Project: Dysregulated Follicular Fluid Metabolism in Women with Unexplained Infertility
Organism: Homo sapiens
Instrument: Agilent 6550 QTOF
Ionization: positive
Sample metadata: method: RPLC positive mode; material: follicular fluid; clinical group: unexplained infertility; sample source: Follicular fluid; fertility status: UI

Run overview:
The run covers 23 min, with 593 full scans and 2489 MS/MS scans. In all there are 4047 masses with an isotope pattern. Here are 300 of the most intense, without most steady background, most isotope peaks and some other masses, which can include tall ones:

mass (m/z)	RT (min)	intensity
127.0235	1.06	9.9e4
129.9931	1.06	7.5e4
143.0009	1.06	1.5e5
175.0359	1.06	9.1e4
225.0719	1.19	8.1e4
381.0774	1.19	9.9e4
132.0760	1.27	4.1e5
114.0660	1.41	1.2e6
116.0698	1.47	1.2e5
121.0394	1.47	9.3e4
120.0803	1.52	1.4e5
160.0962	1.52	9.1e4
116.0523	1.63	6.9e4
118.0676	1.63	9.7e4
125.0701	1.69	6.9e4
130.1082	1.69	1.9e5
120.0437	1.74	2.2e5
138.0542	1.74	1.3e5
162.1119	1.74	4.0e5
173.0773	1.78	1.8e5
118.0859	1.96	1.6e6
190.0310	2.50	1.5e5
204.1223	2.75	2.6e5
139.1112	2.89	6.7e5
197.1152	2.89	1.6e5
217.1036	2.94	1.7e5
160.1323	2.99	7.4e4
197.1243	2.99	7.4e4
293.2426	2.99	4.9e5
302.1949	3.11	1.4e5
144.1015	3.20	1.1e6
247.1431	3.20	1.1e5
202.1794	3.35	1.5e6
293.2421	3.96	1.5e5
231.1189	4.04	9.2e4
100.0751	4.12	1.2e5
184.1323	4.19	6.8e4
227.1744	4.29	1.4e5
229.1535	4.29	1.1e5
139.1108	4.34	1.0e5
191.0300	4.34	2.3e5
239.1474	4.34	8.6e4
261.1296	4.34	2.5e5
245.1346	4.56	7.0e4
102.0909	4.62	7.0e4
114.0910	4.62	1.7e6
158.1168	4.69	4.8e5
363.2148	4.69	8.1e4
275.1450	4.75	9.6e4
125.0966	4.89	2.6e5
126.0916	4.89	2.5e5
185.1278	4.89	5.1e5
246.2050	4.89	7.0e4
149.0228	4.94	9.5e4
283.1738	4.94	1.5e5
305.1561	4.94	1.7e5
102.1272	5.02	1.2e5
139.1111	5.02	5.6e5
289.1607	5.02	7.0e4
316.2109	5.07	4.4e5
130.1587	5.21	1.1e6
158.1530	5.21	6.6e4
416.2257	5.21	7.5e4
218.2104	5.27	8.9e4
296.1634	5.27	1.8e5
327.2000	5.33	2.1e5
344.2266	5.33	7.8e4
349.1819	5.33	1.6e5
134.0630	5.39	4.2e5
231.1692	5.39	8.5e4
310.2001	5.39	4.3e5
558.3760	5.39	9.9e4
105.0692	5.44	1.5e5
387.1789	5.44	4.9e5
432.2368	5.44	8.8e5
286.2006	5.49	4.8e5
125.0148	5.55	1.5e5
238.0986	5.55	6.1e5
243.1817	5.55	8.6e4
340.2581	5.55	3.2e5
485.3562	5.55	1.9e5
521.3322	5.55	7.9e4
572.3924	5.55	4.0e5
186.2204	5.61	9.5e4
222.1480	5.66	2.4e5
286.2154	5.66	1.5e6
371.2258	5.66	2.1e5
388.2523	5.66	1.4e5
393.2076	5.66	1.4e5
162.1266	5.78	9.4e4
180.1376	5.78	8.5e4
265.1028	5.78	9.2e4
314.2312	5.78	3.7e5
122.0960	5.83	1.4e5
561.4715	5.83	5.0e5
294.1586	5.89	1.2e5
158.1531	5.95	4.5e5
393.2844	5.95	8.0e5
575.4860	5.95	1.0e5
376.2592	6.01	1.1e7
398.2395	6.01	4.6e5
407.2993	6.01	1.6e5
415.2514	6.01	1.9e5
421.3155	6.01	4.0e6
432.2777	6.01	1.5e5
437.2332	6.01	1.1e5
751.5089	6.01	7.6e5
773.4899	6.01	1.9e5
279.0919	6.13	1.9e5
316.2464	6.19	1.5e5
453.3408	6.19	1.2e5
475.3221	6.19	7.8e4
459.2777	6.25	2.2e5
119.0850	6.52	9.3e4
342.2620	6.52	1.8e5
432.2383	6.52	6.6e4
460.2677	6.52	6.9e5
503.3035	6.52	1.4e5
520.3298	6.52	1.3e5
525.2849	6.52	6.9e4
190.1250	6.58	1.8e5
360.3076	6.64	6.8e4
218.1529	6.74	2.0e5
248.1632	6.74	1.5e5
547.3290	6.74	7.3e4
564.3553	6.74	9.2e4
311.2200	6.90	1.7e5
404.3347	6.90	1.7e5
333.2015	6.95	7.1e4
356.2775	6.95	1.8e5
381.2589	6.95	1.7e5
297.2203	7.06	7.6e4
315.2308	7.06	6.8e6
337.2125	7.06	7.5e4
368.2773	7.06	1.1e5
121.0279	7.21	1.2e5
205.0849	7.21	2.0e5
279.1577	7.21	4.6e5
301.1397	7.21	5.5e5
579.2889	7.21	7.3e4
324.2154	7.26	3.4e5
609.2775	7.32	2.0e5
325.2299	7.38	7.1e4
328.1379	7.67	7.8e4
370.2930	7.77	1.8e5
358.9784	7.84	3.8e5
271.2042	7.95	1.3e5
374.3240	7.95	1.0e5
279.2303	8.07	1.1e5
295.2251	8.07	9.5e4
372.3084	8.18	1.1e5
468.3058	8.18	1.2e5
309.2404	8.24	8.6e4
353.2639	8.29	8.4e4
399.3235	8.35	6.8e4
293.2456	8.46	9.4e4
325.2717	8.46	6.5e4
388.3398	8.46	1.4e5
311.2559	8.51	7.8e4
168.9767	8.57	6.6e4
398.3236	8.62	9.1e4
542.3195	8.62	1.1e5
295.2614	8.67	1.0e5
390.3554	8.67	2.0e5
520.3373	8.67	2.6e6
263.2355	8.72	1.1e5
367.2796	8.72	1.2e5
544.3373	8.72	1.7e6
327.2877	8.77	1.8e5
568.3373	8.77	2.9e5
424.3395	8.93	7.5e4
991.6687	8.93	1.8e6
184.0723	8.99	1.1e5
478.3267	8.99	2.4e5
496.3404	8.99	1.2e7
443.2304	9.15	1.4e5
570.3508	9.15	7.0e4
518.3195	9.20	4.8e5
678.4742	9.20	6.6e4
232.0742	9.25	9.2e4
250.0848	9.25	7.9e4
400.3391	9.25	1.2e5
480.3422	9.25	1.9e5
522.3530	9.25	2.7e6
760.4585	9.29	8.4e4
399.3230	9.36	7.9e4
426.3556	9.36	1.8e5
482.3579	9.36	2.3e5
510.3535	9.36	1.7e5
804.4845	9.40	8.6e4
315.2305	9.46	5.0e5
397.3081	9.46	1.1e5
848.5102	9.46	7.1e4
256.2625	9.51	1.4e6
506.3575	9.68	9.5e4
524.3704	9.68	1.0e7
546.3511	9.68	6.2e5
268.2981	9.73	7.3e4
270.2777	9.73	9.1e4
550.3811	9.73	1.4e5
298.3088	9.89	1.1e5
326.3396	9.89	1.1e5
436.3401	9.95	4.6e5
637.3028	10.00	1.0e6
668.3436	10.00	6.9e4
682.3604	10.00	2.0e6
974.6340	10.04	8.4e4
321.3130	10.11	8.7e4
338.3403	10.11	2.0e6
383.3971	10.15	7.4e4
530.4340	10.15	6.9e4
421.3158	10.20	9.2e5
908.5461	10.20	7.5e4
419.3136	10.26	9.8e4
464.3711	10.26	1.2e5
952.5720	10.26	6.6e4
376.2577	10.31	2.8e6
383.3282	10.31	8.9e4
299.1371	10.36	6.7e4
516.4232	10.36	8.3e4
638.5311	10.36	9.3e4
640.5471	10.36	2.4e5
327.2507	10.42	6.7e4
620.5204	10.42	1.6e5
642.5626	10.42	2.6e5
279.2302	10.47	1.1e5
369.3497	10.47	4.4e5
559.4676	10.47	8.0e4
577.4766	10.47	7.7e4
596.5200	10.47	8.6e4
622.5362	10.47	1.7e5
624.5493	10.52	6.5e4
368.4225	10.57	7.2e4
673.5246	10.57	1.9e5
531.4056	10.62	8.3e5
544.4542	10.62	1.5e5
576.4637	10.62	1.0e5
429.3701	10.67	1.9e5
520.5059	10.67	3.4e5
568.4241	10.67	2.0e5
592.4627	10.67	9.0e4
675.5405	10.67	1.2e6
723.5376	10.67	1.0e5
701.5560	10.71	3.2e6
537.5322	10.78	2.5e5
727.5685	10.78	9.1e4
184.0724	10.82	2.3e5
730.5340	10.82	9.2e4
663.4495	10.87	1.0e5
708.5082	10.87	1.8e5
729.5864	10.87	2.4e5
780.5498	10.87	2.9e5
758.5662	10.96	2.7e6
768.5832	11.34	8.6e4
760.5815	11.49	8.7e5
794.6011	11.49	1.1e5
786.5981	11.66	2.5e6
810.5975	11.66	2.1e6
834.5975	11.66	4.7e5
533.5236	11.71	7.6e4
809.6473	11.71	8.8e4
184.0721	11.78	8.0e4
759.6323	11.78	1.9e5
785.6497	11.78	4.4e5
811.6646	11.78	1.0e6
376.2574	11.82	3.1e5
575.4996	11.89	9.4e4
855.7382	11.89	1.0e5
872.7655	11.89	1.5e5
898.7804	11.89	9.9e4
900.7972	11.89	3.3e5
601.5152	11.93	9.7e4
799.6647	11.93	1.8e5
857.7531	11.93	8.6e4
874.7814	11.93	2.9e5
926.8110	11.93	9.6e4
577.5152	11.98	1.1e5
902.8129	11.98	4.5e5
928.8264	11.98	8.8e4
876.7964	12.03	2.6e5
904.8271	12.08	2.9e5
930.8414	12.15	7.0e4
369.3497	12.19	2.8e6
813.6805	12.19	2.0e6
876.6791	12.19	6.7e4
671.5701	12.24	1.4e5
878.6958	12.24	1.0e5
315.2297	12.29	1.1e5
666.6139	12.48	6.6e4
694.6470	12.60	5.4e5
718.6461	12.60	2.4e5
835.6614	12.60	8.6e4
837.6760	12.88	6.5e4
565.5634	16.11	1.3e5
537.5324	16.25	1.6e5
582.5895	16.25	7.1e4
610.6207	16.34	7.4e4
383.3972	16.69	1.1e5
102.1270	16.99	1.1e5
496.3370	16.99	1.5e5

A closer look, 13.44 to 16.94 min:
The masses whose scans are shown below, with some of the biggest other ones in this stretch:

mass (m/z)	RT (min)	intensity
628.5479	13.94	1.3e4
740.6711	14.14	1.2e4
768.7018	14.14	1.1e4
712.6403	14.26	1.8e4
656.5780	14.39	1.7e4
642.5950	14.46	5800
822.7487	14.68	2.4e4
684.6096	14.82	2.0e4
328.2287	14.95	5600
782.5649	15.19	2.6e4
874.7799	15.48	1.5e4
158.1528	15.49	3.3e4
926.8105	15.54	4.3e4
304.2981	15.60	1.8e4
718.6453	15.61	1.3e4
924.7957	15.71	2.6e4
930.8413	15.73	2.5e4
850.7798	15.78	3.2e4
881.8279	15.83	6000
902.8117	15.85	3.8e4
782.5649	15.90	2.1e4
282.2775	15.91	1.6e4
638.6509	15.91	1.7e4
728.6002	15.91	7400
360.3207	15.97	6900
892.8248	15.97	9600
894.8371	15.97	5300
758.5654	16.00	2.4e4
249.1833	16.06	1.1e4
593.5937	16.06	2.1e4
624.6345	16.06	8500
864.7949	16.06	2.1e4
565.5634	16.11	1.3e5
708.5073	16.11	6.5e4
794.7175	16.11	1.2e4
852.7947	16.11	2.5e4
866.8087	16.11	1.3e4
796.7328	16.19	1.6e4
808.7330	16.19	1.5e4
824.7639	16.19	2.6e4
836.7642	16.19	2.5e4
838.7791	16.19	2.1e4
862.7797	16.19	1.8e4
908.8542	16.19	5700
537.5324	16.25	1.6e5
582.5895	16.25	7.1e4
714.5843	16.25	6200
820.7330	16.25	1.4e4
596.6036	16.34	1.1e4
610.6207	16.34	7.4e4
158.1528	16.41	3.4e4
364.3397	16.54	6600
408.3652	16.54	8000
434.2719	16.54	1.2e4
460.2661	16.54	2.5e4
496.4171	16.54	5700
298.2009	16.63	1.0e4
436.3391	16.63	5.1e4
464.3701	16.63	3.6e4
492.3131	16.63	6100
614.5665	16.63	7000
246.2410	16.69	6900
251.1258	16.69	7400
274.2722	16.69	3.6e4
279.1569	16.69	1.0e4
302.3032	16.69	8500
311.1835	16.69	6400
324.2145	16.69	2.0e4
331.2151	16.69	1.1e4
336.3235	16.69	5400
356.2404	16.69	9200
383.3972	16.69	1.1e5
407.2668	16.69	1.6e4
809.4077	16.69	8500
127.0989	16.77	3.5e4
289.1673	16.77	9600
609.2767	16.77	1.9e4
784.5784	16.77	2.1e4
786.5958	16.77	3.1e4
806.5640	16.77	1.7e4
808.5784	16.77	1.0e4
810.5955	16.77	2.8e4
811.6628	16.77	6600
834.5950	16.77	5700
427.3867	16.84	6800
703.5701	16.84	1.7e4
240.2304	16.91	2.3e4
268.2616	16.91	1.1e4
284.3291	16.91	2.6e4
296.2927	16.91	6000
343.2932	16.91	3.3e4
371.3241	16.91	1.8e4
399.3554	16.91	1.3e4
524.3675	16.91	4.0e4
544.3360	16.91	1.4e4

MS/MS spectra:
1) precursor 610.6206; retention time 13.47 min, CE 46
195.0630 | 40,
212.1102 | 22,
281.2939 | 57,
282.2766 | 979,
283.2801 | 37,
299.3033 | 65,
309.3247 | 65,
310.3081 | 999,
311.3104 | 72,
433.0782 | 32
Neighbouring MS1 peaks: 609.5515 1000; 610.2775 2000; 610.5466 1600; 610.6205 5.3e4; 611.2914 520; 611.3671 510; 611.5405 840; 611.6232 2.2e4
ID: The ion is C38H80N3O2+. Another ion of the same compound would help confirm this. Estimated probability 0.90.
Fragment ions:
281.2939 C18H37N2+
282.2766 C18H36NO+
299.3033 C18H39N2O+
309.3247 C20H41N2+
310.3081 C20H40NO+

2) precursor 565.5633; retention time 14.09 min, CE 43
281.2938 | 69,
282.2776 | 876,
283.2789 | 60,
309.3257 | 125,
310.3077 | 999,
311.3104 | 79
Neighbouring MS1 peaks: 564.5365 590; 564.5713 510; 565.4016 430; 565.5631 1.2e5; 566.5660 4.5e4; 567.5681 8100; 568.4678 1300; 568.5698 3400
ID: Likely N-[2-(hexadecanoylamino)ethyl]octadecanamide, CCCCCCCCCCCCCCCCCC(=O)NCCNC(=O)CCCCCCCCCCCCCCC or a close isomer (C36H72N2O2, [M+H]+). Estimated probability 0.73. Class: Fatty Acyls.
Fragment ions:
281.2938 C18H37N2+
282.2776 C18H36NO+
309.3257 C20H41N2+
310.3077 C20H40NO+

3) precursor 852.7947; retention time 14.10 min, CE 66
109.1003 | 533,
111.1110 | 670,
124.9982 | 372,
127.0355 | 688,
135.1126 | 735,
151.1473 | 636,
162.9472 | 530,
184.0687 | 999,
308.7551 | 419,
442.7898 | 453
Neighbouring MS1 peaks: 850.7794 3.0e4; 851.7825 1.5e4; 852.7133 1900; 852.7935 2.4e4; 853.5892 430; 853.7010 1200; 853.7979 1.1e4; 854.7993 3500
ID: Small ions: 151.1473 C11H19+, 109.1003 C8H13+.

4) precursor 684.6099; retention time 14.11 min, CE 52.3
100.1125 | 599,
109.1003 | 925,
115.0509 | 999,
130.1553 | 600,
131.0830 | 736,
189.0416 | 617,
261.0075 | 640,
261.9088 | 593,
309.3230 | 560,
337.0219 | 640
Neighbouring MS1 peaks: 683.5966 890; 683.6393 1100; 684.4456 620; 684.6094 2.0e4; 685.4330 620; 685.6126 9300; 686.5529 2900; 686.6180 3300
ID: Best ion formula, uncertain: C41H82NO6+. Much of the strong signal is not assigned to this ion.

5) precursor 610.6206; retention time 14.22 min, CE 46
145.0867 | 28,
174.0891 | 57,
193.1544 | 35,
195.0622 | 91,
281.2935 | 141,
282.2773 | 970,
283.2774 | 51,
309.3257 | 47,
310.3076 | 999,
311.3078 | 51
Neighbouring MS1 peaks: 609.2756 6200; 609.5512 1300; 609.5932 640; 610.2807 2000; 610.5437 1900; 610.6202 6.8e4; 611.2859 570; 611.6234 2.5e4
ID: Best ion formula, uncertain: C38H80N3O2+. Another ion of the same compound would help confirm this. Estimated probability 0.87.
Fragment ions:
281.2935 C18H37N2+
282.2773 C18H36NO+
309.3257 C20H41N2+
310.3076 C20H40NO+

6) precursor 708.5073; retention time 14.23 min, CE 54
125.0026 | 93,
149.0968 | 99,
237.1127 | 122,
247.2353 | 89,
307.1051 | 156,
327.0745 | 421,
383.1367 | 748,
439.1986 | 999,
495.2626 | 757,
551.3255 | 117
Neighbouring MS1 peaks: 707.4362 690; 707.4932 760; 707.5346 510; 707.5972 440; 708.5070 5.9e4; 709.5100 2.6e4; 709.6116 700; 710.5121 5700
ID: Unknown.

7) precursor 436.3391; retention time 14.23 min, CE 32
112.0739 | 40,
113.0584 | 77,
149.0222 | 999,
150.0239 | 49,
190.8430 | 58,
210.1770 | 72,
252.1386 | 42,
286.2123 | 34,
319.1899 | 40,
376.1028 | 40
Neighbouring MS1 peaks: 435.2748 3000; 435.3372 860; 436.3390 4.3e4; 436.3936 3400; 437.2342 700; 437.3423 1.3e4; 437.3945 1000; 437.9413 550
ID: Best ion formula, uncertain: C26H46NO4+. Estimated probability 0.77. Class: Benzene and substituted derivatives.
Fragment ions:
113.0584 C6H9O2+
149.0222 C8H5O3+

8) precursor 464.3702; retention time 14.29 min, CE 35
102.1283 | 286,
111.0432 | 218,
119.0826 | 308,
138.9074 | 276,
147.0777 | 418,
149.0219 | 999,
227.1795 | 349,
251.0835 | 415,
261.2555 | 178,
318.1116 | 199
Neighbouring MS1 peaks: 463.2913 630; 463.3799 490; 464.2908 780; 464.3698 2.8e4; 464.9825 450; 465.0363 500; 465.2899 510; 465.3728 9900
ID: Best ion formula, uncertain: C28H50NO4+. This scan alone may not settle the call. Much of the strong signal is not assigned to this ion.

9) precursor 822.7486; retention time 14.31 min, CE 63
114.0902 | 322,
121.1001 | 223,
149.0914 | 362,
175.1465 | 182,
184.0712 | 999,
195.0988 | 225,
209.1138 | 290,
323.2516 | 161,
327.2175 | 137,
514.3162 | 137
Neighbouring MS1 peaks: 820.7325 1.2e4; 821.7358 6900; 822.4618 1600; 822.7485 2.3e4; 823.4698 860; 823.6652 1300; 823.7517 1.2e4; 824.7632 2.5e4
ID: Small ions: 149.0914 C5H13N2O3+, 121.1001 C9H13+.

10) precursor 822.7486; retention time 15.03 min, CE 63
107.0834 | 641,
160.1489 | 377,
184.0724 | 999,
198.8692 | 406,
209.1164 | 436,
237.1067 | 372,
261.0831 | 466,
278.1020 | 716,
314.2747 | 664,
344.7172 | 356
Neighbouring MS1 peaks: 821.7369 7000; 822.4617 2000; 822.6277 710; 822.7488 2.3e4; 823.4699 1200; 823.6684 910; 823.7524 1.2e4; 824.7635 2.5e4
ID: Unknown.

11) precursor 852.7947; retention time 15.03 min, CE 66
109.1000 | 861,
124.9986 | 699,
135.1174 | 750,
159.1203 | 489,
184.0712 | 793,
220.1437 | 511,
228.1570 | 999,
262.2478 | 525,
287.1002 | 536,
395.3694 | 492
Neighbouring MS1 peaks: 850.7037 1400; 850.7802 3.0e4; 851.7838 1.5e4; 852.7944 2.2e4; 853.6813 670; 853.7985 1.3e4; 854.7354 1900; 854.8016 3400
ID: Small ions: 109.1000 C8H13+.

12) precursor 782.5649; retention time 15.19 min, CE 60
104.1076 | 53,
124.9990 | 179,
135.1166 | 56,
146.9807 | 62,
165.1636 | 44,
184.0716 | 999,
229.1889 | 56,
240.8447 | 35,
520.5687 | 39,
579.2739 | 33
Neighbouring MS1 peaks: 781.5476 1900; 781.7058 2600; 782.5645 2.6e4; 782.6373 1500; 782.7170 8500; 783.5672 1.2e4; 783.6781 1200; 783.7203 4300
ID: A weak lead: PC 36:4, C44H80NO8P, [M+H]+. Estimated probability 0.58.
Fragment ions:
124.9990 C2H6O4P+
135.1166 C10H15+
165.1636 C12H21+
184.0716 C5H15NO4P+

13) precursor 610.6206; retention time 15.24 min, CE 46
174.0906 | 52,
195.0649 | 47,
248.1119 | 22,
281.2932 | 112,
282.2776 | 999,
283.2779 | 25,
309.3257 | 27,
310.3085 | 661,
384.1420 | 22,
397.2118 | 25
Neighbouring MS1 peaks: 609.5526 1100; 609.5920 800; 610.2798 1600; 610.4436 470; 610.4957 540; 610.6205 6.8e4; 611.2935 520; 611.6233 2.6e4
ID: Best ion formula, uncertain: C38H80N3O2+. Another ion of the same compound would help confirm this. Estimated probability 0.87.
Fragment ions:
281.2932 C18H37N2+
282.2776 C18H36NO+
310.3085 C20H40NO+

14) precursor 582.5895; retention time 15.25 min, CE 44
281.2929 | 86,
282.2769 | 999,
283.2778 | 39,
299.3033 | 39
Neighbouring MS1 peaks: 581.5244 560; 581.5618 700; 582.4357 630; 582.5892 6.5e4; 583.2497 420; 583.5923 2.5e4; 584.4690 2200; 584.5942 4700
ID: Best ion formula, uncertain: C36H76N3O2+. Estimated probability 0.51.
Fragment ions:
281.2929 C18H37N2+
282.2769 C18H36NO+
Possible structures for C36H72N2O2 [M+NH4]+ (probability):
0.43 N-[2-(hexadecanoylamino)ethyl]octadecanamide, CCCCCCCCCCCCCCCCCC(=O)NCCNC(=O)CCCCCCCCCCCCCCC
0.57 none of these

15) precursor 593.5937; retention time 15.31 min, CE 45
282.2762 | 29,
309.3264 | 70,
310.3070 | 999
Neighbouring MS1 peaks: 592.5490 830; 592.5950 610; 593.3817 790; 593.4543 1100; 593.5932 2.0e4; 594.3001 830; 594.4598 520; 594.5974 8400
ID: The ion is C38H77N2O2+. This scan alone may not settle the call. Much of the strong signal is not assigned to this ion.

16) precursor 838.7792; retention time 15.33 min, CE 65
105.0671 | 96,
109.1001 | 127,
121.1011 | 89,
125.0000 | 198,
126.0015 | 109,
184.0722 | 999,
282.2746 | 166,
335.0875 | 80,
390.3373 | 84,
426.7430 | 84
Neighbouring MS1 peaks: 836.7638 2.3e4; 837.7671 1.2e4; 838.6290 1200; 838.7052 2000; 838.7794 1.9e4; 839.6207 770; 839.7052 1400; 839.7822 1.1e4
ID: Small ions: 121.1011 C9H13+, 109.1001 C8H13+.

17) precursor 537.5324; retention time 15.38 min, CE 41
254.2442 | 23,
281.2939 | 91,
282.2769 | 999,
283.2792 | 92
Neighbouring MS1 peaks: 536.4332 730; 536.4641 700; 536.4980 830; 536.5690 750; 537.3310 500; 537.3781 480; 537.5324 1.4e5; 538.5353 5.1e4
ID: [M+H]+ of C34H68N2O2; a weak lead is N-[2-(hexadecanoylamino)ethyl]hexadecanamide, CCCCCCCCCCCCCCCC(=O)NCCNC(=O)CCCCCCCCCCCCCCC or something close to it. Estimated probability 0.66. Class: Fatty Acyls.
Fragment ions:
281.2939 C18H37N2+
282.2769 C18H36NO+

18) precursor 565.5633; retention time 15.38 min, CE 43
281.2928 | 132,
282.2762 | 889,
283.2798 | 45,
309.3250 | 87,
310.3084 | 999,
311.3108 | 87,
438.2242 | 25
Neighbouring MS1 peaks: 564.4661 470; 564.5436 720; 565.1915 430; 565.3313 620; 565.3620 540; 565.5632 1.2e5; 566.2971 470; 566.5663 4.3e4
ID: Likely N-[2-(hexadecanoylamino)ethyl]octadecanamide, CCCCCCCCCCCCCCCCCC(=O)NCCNC(=O)CCCCCCCCCCCCCCC or a close isomer (C36H72N2O2, [M+H]+). Estimated probability 0.73. Class: Fatty Acyls.
Fragment ions:
281.2928 C18H37N2+
282.2762 C18H36NO+
309.3250 C20H41N2+
310.3084 C20H40NO+

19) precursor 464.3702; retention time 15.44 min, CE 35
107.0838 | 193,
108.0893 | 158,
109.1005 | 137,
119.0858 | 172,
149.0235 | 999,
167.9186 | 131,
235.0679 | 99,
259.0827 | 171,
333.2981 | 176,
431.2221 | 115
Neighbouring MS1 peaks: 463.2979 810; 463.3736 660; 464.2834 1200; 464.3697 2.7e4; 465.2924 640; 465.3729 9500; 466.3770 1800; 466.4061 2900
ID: Best ion formula, uncertain: C28H50NO4+. This scan alone may not settle the call.

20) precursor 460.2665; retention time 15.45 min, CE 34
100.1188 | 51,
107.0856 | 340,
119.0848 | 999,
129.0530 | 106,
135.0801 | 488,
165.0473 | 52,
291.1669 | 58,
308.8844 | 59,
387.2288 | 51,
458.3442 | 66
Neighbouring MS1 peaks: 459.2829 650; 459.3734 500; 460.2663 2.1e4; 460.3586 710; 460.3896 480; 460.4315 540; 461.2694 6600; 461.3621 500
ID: The ion is C26H38NO6+. This scan alone may not settle the call. Estimated probability 0.92.
Fragment ions:
107.0856 C8H11+
119.0848 C9H11+
129.0530 C6H9O3+
135.0801 C9H11O+

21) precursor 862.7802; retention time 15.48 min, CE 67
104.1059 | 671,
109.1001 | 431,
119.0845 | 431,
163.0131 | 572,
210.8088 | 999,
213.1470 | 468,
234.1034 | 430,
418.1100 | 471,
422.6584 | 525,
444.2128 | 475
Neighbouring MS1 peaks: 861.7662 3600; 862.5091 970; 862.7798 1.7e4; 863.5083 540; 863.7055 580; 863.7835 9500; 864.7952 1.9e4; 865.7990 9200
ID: Small ions: 119.0845 C9H11+, 109.1001 C8H13+, 104.1059 C5H14NO+.

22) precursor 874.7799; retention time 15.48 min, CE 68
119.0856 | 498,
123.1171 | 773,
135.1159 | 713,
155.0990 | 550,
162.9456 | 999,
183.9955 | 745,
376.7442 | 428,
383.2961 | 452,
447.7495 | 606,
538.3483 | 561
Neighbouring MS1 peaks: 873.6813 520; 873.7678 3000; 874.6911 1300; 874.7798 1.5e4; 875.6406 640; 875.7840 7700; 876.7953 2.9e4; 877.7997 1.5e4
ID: Best ion formula, uncertain: C55H104NO6+. This scan alone may not settle the call. Much of the strong signal is not assigned to this ion.

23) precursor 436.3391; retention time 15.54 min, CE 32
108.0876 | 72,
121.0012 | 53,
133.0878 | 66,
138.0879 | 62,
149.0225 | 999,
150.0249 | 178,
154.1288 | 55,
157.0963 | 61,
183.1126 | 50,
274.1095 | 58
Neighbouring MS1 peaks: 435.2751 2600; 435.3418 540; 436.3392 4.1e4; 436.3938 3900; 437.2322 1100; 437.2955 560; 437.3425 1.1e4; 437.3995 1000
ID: Best ion formula, uncertain: C26H46NO4+. This scan alone may not settle the call. Estimated probability 0.84.
Fragment ions:
149.0225 C8H5O3+

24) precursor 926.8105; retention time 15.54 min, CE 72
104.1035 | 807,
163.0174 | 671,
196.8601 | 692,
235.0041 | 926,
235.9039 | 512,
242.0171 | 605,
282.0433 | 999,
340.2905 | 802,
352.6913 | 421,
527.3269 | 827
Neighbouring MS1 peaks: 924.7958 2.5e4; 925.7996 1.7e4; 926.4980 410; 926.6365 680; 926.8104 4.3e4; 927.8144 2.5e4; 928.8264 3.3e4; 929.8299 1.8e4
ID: Best ion formula, uncertain: C59H108NO6+. This scan alone may not settle the call. Much of the strong signal is not assigned to this ion.

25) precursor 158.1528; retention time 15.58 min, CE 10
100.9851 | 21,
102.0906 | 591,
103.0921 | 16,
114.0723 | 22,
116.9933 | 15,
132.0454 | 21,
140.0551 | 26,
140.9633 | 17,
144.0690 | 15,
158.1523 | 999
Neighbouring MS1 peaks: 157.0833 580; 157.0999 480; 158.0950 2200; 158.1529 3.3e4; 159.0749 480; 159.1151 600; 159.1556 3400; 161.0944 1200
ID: Ion C9H20NO+, likely [M+H]+ of C9H19NO; structure open. Estimated probability 0.71.
Fragment ions:
102.0906 C5H12NO+
158.1523 precursor

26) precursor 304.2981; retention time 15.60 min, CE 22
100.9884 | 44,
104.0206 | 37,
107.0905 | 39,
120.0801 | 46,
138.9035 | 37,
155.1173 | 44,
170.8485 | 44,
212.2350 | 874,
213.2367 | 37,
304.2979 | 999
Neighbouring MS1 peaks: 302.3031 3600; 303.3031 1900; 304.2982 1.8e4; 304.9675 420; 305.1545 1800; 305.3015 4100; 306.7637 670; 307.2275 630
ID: [M]+ of C21H38N; a weak lead is Benzododecinium, CCCCCCCCCCCC[N+](C)(C)Cc1ccccc1 or something close to it. Estimated probability 0.61. Class: Benzene and substituted derivatives.
Fragment ions:
120.0801 C8H10N+
212.2350 C14H30N+
304.2979 precursor

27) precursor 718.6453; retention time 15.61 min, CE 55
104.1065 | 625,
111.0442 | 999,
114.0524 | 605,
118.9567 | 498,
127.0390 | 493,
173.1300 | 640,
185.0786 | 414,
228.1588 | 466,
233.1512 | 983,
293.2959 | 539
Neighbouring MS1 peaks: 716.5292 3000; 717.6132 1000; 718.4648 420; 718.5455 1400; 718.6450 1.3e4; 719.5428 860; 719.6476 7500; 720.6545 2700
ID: Small ions: 127.0390 C6H7O3+, 104.1065 C5H14NO+.

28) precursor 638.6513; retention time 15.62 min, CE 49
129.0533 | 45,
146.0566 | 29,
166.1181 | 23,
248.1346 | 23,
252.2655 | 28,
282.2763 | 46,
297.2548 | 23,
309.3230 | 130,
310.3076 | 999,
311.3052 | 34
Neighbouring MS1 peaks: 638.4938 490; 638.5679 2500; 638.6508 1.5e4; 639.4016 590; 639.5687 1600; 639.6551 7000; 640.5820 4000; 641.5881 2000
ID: Tentative formulas, best first: C40H84N3O2+ 0.09.

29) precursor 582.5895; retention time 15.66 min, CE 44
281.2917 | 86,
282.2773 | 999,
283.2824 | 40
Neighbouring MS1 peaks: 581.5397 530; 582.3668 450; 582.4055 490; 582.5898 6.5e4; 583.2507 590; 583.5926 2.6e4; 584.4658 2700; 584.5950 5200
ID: Best ion formula, uncertain: C36H76N3O2+. Estimated probability 0.51.
Fragment ions:
282.2773 C18H36NO+
Possible structures for C36H72N2O2 [M+NH4]+ (probability):
0.43 N-[2-(hexadecanoylamino)ethyl]octadecanamide, CCCCCCCCCCCCCCCCCC(=O)NCCNC(=O)CCCCCCCCCCCCCCC
0.57 none of these

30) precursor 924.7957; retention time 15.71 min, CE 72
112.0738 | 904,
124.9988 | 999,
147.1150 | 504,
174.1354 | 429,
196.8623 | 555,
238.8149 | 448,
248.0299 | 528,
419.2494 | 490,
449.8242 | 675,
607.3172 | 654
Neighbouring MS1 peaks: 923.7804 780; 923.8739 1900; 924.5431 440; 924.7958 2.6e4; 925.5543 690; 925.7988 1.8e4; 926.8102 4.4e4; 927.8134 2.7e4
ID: Best ion formula, uncertain: C59H106NO6+. Much of the strong signal is not assigned to this ion.

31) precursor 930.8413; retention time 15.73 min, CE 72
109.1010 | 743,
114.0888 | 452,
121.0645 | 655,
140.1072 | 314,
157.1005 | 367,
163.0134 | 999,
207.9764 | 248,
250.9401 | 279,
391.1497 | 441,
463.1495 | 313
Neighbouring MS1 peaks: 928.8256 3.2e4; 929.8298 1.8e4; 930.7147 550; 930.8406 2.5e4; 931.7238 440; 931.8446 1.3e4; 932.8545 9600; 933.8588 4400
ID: Best ion formula, uncertain: C59H112NO6+.

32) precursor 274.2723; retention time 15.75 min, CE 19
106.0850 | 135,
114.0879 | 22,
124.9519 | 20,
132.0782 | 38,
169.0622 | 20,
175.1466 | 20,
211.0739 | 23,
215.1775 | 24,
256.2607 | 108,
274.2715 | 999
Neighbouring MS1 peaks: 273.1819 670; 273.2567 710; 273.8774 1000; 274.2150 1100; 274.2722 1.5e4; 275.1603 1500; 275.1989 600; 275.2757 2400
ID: The ion is C16H36NO2+.

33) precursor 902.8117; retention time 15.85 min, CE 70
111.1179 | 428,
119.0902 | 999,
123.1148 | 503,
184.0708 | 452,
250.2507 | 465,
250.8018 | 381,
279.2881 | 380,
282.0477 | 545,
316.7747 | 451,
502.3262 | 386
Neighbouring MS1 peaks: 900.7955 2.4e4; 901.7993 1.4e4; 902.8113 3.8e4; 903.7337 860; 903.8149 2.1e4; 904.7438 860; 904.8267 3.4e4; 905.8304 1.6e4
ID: No annotation.

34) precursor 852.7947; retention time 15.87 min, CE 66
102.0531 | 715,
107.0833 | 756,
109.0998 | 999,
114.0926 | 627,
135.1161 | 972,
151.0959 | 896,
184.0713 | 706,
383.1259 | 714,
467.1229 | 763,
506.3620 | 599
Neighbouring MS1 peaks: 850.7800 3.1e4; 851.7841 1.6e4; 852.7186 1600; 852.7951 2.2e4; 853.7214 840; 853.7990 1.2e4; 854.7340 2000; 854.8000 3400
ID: Small ions: 135.1161 C10H15+, 109.0998 C8H13+.

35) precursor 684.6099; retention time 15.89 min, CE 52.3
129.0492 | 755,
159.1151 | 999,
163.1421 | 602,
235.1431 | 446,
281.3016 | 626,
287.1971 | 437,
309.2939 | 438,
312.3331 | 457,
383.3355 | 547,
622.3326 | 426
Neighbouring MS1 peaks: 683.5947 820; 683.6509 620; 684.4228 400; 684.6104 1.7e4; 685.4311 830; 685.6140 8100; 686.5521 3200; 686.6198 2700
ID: Best ion formula, uncertain: C41H82NO6+. This scan alone may not settle the call. Much of the strong signal is not assigned to this ion.

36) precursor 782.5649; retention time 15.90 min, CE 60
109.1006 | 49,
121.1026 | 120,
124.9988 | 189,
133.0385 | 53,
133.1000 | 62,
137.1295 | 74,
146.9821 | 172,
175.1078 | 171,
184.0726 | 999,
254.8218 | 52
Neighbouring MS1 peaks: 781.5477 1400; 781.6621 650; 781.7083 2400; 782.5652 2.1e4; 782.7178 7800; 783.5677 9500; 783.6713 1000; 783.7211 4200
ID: Likely the lipid PC 36:4 (C44H80NO8P, [M+H]+). Estimated probability 0.86.
Fragment ions:
109.1006 C8H13+
124.9988 C2H6O4P+
133.1000 C10H13+
184.0726 C5H15NO4P+

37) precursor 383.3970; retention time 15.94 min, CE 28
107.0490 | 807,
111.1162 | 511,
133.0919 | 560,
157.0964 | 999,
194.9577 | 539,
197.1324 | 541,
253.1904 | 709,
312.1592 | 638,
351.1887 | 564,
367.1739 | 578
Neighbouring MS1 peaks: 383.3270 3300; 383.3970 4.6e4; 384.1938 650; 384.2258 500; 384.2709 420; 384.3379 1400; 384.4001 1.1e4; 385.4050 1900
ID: Small ions: 157.0964 C7H13N2O2+, 111.1162 C8H15+, 107.0490 C7H7O+.

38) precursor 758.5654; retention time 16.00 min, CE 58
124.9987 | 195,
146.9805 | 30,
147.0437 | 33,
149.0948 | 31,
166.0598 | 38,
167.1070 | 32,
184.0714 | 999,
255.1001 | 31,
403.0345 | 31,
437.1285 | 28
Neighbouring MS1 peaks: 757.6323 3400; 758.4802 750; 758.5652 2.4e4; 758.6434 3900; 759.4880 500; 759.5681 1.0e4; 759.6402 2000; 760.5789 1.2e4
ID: Ion C42H81NO8P+, likely [M+H]+ of C42H80NO8P; structure open. Estimated probability 0.95. Class: Glycerophospholipids.
Fragment ions:
124.9987 C2H6O4P+
184.0714 C5H15NO4P+

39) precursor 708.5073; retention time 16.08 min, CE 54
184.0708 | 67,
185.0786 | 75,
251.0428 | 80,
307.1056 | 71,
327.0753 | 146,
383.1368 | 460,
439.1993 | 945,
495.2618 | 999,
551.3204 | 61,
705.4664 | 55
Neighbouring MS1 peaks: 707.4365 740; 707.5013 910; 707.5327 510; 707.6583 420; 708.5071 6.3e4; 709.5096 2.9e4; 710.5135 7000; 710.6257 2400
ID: Tentative formulas, best first: C46H66N3O3+ 0.13.

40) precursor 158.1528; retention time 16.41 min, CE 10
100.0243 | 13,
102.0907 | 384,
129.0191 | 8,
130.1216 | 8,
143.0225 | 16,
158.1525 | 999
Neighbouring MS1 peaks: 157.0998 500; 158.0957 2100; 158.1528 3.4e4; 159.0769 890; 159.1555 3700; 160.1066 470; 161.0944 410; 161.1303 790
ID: The ion is C9H20NO+. Estimated probability 0.95.
Fragment ions:
102.0907 C5H12NO+
158.1525 precursor

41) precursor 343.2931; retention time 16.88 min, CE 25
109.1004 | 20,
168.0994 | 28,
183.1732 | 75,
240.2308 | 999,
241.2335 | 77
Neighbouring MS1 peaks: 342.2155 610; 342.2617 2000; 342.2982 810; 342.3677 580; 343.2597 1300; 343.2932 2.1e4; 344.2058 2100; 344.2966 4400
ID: The ion is C19H39N2O3+. Estimated probability 1.00. Class: Carboxylic acids and derivatives.
Fragment ions:
183.1732 C12H23O+
240.2308 C15H30NO+

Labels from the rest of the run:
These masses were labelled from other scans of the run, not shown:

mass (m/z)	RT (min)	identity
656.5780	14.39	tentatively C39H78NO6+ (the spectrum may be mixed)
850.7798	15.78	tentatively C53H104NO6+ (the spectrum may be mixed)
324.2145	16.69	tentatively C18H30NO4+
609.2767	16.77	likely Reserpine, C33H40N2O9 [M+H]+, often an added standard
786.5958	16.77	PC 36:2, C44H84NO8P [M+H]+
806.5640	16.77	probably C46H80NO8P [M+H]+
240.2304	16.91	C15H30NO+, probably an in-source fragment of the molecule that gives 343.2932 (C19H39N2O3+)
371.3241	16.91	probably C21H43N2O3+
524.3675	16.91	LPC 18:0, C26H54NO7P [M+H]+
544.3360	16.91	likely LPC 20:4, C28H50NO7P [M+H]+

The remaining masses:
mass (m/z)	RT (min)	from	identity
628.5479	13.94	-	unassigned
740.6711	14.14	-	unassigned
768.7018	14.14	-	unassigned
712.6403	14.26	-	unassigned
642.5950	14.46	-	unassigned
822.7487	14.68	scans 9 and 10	unassigned
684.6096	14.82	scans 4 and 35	tentatively C41H82NO6+ (the spectrum may be mixed)
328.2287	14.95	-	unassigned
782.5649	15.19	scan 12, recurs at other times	tentatively PC 36:4, C44H80NO8P [M+H]+ (perhaps background, or a peak's tail)
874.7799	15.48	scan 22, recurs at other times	tentatively C55H104NO6+ (the spectrum may be mixed) (perhaps background, or a peak's tail)
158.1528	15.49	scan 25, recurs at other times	probably C9H19NO [M+H]+ (perhaps background, or a peak's tail)
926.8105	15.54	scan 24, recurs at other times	tentatively C59H108NO6+ (the spectrum may be mixed) (perhaps background, or a peak's tail)
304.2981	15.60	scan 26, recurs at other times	tentatively Benzododecinium or an isomer, C21H38N [M]+, usually a lab contaminant (perhaps background, or a peak's tail)
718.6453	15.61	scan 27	unassigned
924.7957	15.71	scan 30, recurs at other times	tentatively C59H106NO6+ (the spectrum may be mixed) (perhaps background, or a peak's tail)
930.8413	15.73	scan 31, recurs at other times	tentatively C59H112NO6+ (perhaps background, or a peak's tail)
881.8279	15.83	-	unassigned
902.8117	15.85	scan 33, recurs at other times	unassigned (perhaps background, or a peak's tail)
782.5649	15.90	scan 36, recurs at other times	likely PC 36:4, C44H80NO8P [M+H]+ (perhaps background, or a peak's tail)
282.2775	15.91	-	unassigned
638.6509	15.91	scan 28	unassigned
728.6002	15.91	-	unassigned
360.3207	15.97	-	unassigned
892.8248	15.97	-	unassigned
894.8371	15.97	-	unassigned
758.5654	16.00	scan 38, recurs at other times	probably C42H80NO8P [M+H]+ (perhaps background, or a peak's tail)
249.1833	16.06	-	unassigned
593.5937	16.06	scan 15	probably C38H77N2O2+ (the spectrum may be mixed)
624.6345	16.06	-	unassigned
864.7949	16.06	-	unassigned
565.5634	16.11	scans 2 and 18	likely N-[2-(hexadecanoylamino)ethyl]octadecanamide or an isomer, C36H72N2O2 [M+H]+, usually a lab contaminant
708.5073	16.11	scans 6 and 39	unassigned
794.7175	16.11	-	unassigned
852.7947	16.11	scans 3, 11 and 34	unassigned
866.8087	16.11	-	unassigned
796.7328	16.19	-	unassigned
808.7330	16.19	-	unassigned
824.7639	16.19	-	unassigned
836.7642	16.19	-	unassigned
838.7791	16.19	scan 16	unassigned
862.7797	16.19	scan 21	unassigned
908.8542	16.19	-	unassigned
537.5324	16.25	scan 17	tentatively N-[2-(hexadecanoylamino)ethyl]hexadecanamide or an isomer, C34H68N2O2 [M+H]+, usually a lab contaminant
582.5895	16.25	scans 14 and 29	tentatively C36H76N3O2+
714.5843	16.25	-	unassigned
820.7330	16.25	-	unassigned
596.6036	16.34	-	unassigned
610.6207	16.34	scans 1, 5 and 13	probably C38H80N3O2+
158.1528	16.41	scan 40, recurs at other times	C9H20NO+ (perhaps background, or a peak's tail)
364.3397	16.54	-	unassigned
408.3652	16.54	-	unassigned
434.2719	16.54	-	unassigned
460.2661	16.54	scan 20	probably C26H38NO6+
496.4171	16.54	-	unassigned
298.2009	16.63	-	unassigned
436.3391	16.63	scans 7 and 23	tentatively C26H46NO4+
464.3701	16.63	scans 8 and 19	tentatively C28H50NO4+ (the spectrum may be mixed)
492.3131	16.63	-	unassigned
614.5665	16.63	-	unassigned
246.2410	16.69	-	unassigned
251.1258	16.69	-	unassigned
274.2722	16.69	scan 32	probably C16H36NO2+
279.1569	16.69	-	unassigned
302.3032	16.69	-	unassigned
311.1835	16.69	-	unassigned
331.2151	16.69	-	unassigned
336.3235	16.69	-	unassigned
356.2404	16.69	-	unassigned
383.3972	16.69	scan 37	unassigned
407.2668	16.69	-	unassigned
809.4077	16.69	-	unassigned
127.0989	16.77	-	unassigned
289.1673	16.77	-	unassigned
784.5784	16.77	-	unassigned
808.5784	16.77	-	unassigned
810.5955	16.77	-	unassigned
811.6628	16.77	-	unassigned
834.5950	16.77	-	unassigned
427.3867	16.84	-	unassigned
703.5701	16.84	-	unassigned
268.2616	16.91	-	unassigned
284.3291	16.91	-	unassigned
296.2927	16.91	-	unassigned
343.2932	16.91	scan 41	C19H39N2O3+
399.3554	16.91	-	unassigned